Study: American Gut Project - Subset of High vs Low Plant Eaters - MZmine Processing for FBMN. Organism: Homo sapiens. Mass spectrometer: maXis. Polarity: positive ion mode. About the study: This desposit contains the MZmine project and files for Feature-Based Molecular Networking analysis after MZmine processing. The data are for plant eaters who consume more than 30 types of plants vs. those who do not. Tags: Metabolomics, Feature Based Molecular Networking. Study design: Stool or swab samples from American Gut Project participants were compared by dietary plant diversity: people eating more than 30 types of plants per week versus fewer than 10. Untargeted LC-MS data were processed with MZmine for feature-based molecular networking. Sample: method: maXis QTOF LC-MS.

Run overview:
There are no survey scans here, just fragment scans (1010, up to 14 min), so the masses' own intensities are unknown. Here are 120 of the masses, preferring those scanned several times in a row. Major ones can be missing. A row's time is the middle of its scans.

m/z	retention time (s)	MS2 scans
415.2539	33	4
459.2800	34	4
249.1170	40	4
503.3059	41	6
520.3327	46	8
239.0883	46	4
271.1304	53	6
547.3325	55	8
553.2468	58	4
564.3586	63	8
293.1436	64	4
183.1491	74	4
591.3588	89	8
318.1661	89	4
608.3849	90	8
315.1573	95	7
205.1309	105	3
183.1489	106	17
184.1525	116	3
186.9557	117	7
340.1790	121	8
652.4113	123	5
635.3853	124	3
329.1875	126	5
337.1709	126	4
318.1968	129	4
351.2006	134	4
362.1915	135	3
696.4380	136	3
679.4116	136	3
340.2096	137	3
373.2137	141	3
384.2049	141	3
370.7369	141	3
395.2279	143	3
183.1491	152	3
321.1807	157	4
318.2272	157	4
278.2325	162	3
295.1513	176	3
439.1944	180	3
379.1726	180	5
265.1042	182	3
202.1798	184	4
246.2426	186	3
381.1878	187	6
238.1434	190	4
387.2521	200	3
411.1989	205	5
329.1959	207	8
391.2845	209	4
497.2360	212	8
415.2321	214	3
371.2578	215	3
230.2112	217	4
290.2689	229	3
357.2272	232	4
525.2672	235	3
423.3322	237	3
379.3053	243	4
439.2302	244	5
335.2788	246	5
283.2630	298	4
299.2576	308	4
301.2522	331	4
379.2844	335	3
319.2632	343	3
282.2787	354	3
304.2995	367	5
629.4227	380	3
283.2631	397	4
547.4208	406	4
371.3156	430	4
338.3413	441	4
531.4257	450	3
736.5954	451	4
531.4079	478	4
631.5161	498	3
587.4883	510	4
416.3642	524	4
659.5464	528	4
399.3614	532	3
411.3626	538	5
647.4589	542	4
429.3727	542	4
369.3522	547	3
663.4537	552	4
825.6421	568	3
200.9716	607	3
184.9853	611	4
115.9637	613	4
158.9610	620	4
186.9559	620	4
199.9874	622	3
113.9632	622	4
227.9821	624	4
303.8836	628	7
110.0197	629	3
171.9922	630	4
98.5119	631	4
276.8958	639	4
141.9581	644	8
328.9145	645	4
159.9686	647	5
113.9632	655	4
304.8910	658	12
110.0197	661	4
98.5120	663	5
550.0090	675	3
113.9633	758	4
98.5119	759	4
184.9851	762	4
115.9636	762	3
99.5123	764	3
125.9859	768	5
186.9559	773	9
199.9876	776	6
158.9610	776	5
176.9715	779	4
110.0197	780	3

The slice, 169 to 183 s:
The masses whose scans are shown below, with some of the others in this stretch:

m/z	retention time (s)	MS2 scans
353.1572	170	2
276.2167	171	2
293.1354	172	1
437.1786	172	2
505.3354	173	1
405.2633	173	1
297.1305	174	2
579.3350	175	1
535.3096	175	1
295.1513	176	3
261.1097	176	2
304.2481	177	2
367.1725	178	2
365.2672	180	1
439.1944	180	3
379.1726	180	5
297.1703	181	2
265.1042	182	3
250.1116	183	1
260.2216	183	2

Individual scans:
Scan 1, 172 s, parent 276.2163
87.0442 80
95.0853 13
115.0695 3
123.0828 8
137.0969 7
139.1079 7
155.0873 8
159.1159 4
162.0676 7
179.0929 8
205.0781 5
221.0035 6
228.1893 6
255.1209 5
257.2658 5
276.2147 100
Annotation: Small ions: 87.0442 C4H7O2+. Formula candidates: C14H30NO4+ 0.21.

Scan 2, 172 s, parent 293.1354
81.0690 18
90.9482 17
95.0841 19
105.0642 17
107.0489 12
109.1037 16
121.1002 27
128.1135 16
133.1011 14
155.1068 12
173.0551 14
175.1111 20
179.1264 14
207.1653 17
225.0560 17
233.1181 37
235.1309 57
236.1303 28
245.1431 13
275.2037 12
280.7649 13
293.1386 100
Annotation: Small ions: 155.1068 C9H15O2+, 133.1011 C10H13+, 121.1002 C9H13+, 81.0690 C6H9+.

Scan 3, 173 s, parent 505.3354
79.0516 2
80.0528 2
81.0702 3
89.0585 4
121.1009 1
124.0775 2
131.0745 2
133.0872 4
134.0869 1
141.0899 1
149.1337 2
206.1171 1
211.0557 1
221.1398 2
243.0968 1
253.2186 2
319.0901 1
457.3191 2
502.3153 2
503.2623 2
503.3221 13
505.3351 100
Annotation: Tentative composition C24H50NaO9+. Another ion of the same compound would help confirm this.

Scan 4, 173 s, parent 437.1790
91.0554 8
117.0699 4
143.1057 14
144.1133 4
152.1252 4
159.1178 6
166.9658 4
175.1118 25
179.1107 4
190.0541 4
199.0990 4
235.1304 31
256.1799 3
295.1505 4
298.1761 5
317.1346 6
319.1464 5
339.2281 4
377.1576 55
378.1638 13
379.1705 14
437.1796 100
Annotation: Tentative composition C20H30NaO9+.
Assigned peaks: 437.1796 precursor | 379.1705 C18H28NaO7+ loss of C2H2O2 | 317.1346 C16H22NaO5+ loss of C4H8O4 | 295.1505 C14H24NaO5+ loss of C6H6O4 | 235.1304 C12H20NaO3+ | 175.1118 C12H15O+ | 143.1057 C8H15O2+ | 117.0699 C9H9+

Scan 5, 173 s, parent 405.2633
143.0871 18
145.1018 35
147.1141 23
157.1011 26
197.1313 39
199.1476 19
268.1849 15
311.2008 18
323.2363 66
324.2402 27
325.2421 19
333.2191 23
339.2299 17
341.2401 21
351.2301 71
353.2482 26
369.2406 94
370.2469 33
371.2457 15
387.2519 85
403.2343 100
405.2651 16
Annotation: Composition C24H37O5+; not identified further. Class: Steroids and steroid derivatives.
Structure candidates for C24H36O5 [M+H]+, most likely first: 0.05 2beta,3beta-Dihydroxy-6-oxo-5alpha-chol-7-en-24-oic acid, CC(CCC(=O)O)C1CCC2C3=CC(=O)C4CC(O)C(O)CC4(C)C3CCC21C | 0.04 7beta-hydroxy-3,12-dioxo-5beta-cholan-24-oate, CC(CCC(=O)O)C1CCC2C3C(O)CC4CC(=O)CCC4(C)C3CC(=O)C12C | 0.03 3alpha-Hydroxy-1,7-dioxo-5beta-cholan-24-oic Acid, CC(CCC(=O)O)C1CCC2C3C(=O)CC4CC(O)CC(=O)C4(C)C3CCC12C | 0.88 something else
Assigned peaks: 405.2651 precursor | 387.2519 C24H35O4+ loss of H2O | 369.2406 C24H33O3+ loss of 2 H2O | 351.2301 C24H31O2+ loss of 3 H2O | 339.2299 C23H31O2+ | 333.2191 C24H29O+ | 323.2363 C23H31O+ | 311.2008 C21H27O2+ | 199.1476 C15H19+ | 197.1313 C15H17+ | 157.1011 C12H13+

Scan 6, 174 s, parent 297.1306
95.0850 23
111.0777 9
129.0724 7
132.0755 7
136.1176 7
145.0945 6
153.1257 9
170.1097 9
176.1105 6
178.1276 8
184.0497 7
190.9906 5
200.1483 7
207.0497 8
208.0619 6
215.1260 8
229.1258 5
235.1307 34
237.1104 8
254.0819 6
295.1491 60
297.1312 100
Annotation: Composition C13H22NaO6+; not identified further. A better scan would help confirm this.

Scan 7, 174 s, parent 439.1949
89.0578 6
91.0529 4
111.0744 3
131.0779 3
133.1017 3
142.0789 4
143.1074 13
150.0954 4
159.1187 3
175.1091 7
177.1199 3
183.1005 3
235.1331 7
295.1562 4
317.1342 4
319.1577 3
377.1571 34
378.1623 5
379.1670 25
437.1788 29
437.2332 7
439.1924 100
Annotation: Tentative composition C20H32NaO9+. A better scan would help confirm this.

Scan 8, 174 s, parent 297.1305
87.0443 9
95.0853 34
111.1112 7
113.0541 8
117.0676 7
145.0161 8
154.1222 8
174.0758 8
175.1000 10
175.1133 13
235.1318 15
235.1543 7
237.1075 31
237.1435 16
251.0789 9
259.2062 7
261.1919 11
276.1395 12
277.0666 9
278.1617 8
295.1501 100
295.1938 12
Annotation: Losses from the precursor: C2H4O2 to 237.1075. Small ions: 154.1222 C9H16NO+, 95.0853 C7H11+, 87.0443 C4H7O2+.

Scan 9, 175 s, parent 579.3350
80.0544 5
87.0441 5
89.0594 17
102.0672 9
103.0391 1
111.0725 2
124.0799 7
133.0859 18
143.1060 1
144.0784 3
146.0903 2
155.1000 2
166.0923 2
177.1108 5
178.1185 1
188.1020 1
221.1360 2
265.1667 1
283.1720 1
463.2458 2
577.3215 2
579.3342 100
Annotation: Tentatively CCCCCC(=O)OCCOCCOCCOCCOCCOCCOCCOCCOCCOCCO (C26H52O12, [M+Na]+). Another ion of the same compound would help confirm this.
Assigned peaks: 579.3342 precursor | 177.1108 C8H17O4+ | 143.1060 C8H15O2+ | 133.0859 C6H13O3+ | 103.0391 C4H7O3+ | 89.0594 C4H9O2+ | 87.0441 C4H7O2+

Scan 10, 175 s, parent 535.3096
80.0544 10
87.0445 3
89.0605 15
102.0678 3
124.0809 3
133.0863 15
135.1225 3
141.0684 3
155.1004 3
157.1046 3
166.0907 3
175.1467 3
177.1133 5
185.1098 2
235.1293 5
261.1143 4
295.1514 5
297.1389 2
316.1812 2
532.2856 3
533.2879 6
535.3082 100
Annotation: Tentative composition C24H48NaO11+. Another ion of the same compound would help confirm this.

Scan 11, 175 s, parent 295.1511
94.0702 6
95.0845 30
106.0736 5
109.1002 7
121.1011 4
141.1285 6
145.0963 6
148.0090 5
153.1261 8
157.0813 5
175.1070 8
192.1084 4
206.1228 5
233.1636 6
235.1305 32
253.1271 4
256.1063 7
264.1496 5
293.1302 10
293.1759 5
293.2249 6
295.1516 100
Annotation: Tentative composition C14H24NaO5+. A better scan would help confirm this.

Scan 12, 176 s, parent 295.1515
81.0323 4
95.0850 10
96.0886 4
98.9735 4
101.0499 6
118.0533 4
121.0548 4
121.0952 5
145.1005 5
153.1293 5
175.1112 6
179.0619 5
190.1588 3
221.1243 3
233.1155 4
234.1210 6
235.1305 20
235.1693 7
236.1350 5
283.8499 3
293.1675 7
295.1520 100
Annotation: Tentative composition C14H24NaO5+.

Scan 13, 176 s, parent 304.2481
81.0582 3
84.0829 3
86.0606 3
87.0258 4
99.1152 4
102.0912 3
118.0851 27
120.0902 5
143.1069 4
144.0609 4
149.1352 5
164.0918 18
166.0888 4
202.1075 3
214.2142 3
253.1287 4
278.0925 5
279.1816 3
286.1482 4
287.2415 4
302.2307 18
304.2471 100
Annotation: Tentative composition C16H34NO4+.

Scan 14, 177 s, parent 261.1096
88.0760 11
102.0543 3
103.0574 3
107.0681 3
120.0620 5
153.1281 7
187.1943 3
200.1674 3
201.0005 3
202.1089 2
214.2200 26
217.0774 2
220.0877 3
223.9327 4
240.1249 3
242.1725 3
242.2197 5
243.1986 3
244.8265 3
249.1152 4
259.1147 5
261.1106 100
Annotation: Small ions: 102.0543 C4H8NO2+, 88.0760 C4H10NO+.

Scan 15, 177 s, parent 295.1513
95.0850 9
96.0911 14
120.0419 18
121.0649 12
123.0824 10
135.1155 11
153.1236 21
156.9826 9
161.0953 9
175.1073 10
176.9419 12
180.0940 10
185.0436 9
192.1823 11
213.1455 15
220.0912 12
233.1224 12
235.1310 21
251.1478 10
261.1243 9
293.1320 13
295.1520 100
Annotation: Tentative composition C14H24NaO5+.

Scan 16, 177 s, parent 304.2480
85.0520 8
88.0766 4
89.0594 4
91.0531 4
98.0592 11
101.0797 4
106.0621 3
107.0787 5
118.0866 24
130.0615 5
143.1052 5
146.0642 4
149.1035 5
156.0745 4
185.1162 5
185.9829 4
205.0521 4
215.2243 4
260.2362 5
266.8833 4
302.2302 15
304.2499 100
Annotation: Formula candidates: C16H34NO4+ 0.54. If C16H34NO4+: fragment formulas: 143.1052 C8H15O2+, 91.0531 C7H7+.

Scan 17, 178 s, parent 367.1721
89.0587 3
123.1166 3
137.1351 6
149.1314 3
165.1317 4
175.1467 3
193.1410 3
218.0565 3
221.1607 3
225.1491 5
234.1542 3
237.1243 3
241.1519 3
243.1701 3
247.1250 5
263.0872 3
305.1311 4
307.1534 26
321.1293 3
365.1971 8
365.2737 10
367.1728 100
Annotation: Tentative composition C17H28NaO7+. A better scan would help confirm this.
Assigned peaks: 367.1728 precursor | 321.1293 C15H22NaO6+ loss of C2H6O | 307.1534 C17H23O5+ | 263.0872 C12H16NaO5+ loss of C5H12O2 | 243.1701 C15H24NaO+ loss of C2H4O6 | 225.1491 C13H21O3+ loss of C4H7NaO4 | 175.1467 C13H19+ loss of C4H9NaO7 | 149.1314 C11H17+ | 123.1166 C9H15+ | 89.0587 C4H9O2+

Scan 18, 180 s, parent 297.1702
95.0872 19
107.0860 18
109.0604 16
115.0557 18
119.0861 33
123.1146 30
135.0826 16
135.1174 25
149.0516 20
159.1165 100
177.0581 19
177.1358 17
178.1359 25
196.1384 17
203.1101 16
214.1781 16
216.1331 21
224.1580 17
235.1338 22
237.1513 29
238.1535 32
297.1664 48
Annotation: Tentative composition C16H25O5+. Some main peaks are unassigned, so the spectrum may be mixed.

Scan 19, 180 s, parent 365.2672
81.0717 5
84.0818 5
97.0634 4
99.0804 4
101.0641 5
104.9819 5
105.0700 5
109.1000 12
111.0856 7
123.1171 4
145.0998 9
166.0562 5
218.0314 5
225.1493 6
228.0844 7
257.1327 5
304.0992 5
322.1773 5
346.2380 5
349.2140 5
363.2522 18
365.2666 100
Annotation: Small ions: 145.0998 C11H13+, 123.1171 C9H15+, 109.1000 C8H13+, 105.0700 C8H9+, 99.0804 C6H11O+.

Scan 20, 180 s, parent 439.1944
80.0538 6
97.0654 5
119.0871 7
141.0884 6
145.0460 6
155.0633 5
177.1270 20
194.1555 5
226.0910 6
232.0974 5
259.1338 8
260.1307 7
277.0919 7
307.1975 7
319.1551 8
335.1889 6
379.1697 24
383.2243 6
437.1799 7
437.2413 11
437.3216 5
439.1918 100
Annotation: Composition C20H32NaO9+; not identified further. A better scan would help confirm this.

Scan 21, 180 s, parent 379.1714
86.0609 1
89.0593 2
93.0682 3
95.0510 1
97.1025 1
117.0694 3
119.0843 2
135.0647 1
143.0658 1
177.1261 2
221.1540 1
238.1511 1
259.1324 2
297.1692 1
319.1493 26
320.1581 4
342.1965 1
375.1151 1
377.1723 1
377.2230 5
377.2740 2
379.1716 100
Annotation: Ion C18H28NaO7+, likely [M+Na]+ of C18H28O7; structure open. A better scan would help confirm this.
Assigned peaks: 379.1716 precursor | 320.1581 C16H25NaO5+• | 319.1493 C16H24NaO5+ loss of C2H4O2 | 297.1692 C16H25O5+ loss of C2H3NaO2 | 259.1324 C16H19O3+ | 221.1540 C14H21O2+ loss of C4H7NaO5 | 177.1261 C12H17O+ | 135.0647 C5H11O4+ | 119.0843 C9H11+ | 117.0694 C9H9+ | 89.0593 C4H9O2+

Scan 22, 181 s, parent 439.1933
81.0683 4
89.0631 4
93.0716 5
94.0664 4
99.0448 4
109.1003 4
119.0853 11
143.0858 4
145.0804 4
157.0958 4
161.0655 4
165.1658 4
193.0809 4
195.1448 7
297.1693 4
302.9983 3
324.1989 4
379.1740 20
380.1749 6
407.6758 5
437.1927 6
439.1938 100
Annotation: Tentative composition C20H32NaO9+. A better scan would help confirm this.

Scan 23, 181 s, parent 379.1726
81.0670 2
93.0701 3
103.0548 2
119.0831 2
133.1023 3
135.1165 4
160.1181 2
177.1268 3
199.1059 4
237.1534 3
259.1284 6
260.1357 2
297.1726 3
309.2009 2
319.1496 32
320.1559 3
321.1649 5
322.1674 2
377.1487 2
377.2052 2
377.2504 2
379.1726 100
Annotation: Tentative composition C18H28NaO7+.
Assigned peaks: 379.1726 precursor | 321.1649 C16H26NaO5+ loss of C2H2O2 | 319.1496 C16H24NaO5+ loss of C2H4O2 | 259.1284 C14H20NaO3+ loss of C4H8O4 | 177.1268 C12H17O+ | 135.1165 C10H15+ | 103.0548 C8H7+ | 93.0701 C7H9+

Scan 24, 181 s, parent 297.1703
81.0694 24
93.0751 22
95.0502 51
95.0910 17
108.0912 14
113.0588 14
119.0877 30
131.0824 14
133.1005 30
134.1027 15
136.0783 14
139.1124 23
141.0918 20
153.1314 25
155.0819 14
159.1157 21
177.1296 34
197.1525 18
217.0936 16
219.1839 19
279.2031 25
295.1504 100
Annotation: Tentative composition C16H25O5+. A better scan would help confirm this. Some main peaks are unassigned, so the spectrum may be mixed.

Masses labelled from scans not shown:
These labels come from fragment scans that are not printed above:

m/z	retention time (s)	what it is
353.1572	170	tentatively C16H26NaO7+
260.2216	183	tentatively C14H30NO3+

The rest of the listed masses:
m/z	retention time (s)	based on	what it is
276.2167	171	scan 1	unassigned
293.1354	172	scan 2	unassigned
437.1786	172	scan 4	tentatively C20H30NaO9+
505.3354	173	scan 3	tentatively C24H50NaO9+
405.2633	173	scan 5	C24H37O5+
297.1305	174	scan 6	probably C13H22NaO6+
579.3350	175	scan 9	tentatively CCCCCC(=O)OCCOCCOCCOCCOCCOCCOCCOCCOCCOCCO, C26H52O12 [M+Na]+, usually a lab contaminant
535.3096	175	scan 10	tentatively C24H48NaO11+
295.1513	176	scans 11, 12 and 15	tentatively C14H24NaO5+
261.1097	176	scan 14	unassigned
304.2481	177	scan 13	tentatively C16H34NO4+
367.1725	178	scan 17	tentatively C17H28NaO7+
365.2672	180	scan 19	unassigned
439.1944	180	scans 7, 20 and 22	tentatively C20H32NaO9+
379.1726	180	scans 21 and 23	probably C18H28O7 [M+Na]+
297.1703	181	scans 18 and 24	tentatively C16H25O5+ (the spectrum may be mixed)
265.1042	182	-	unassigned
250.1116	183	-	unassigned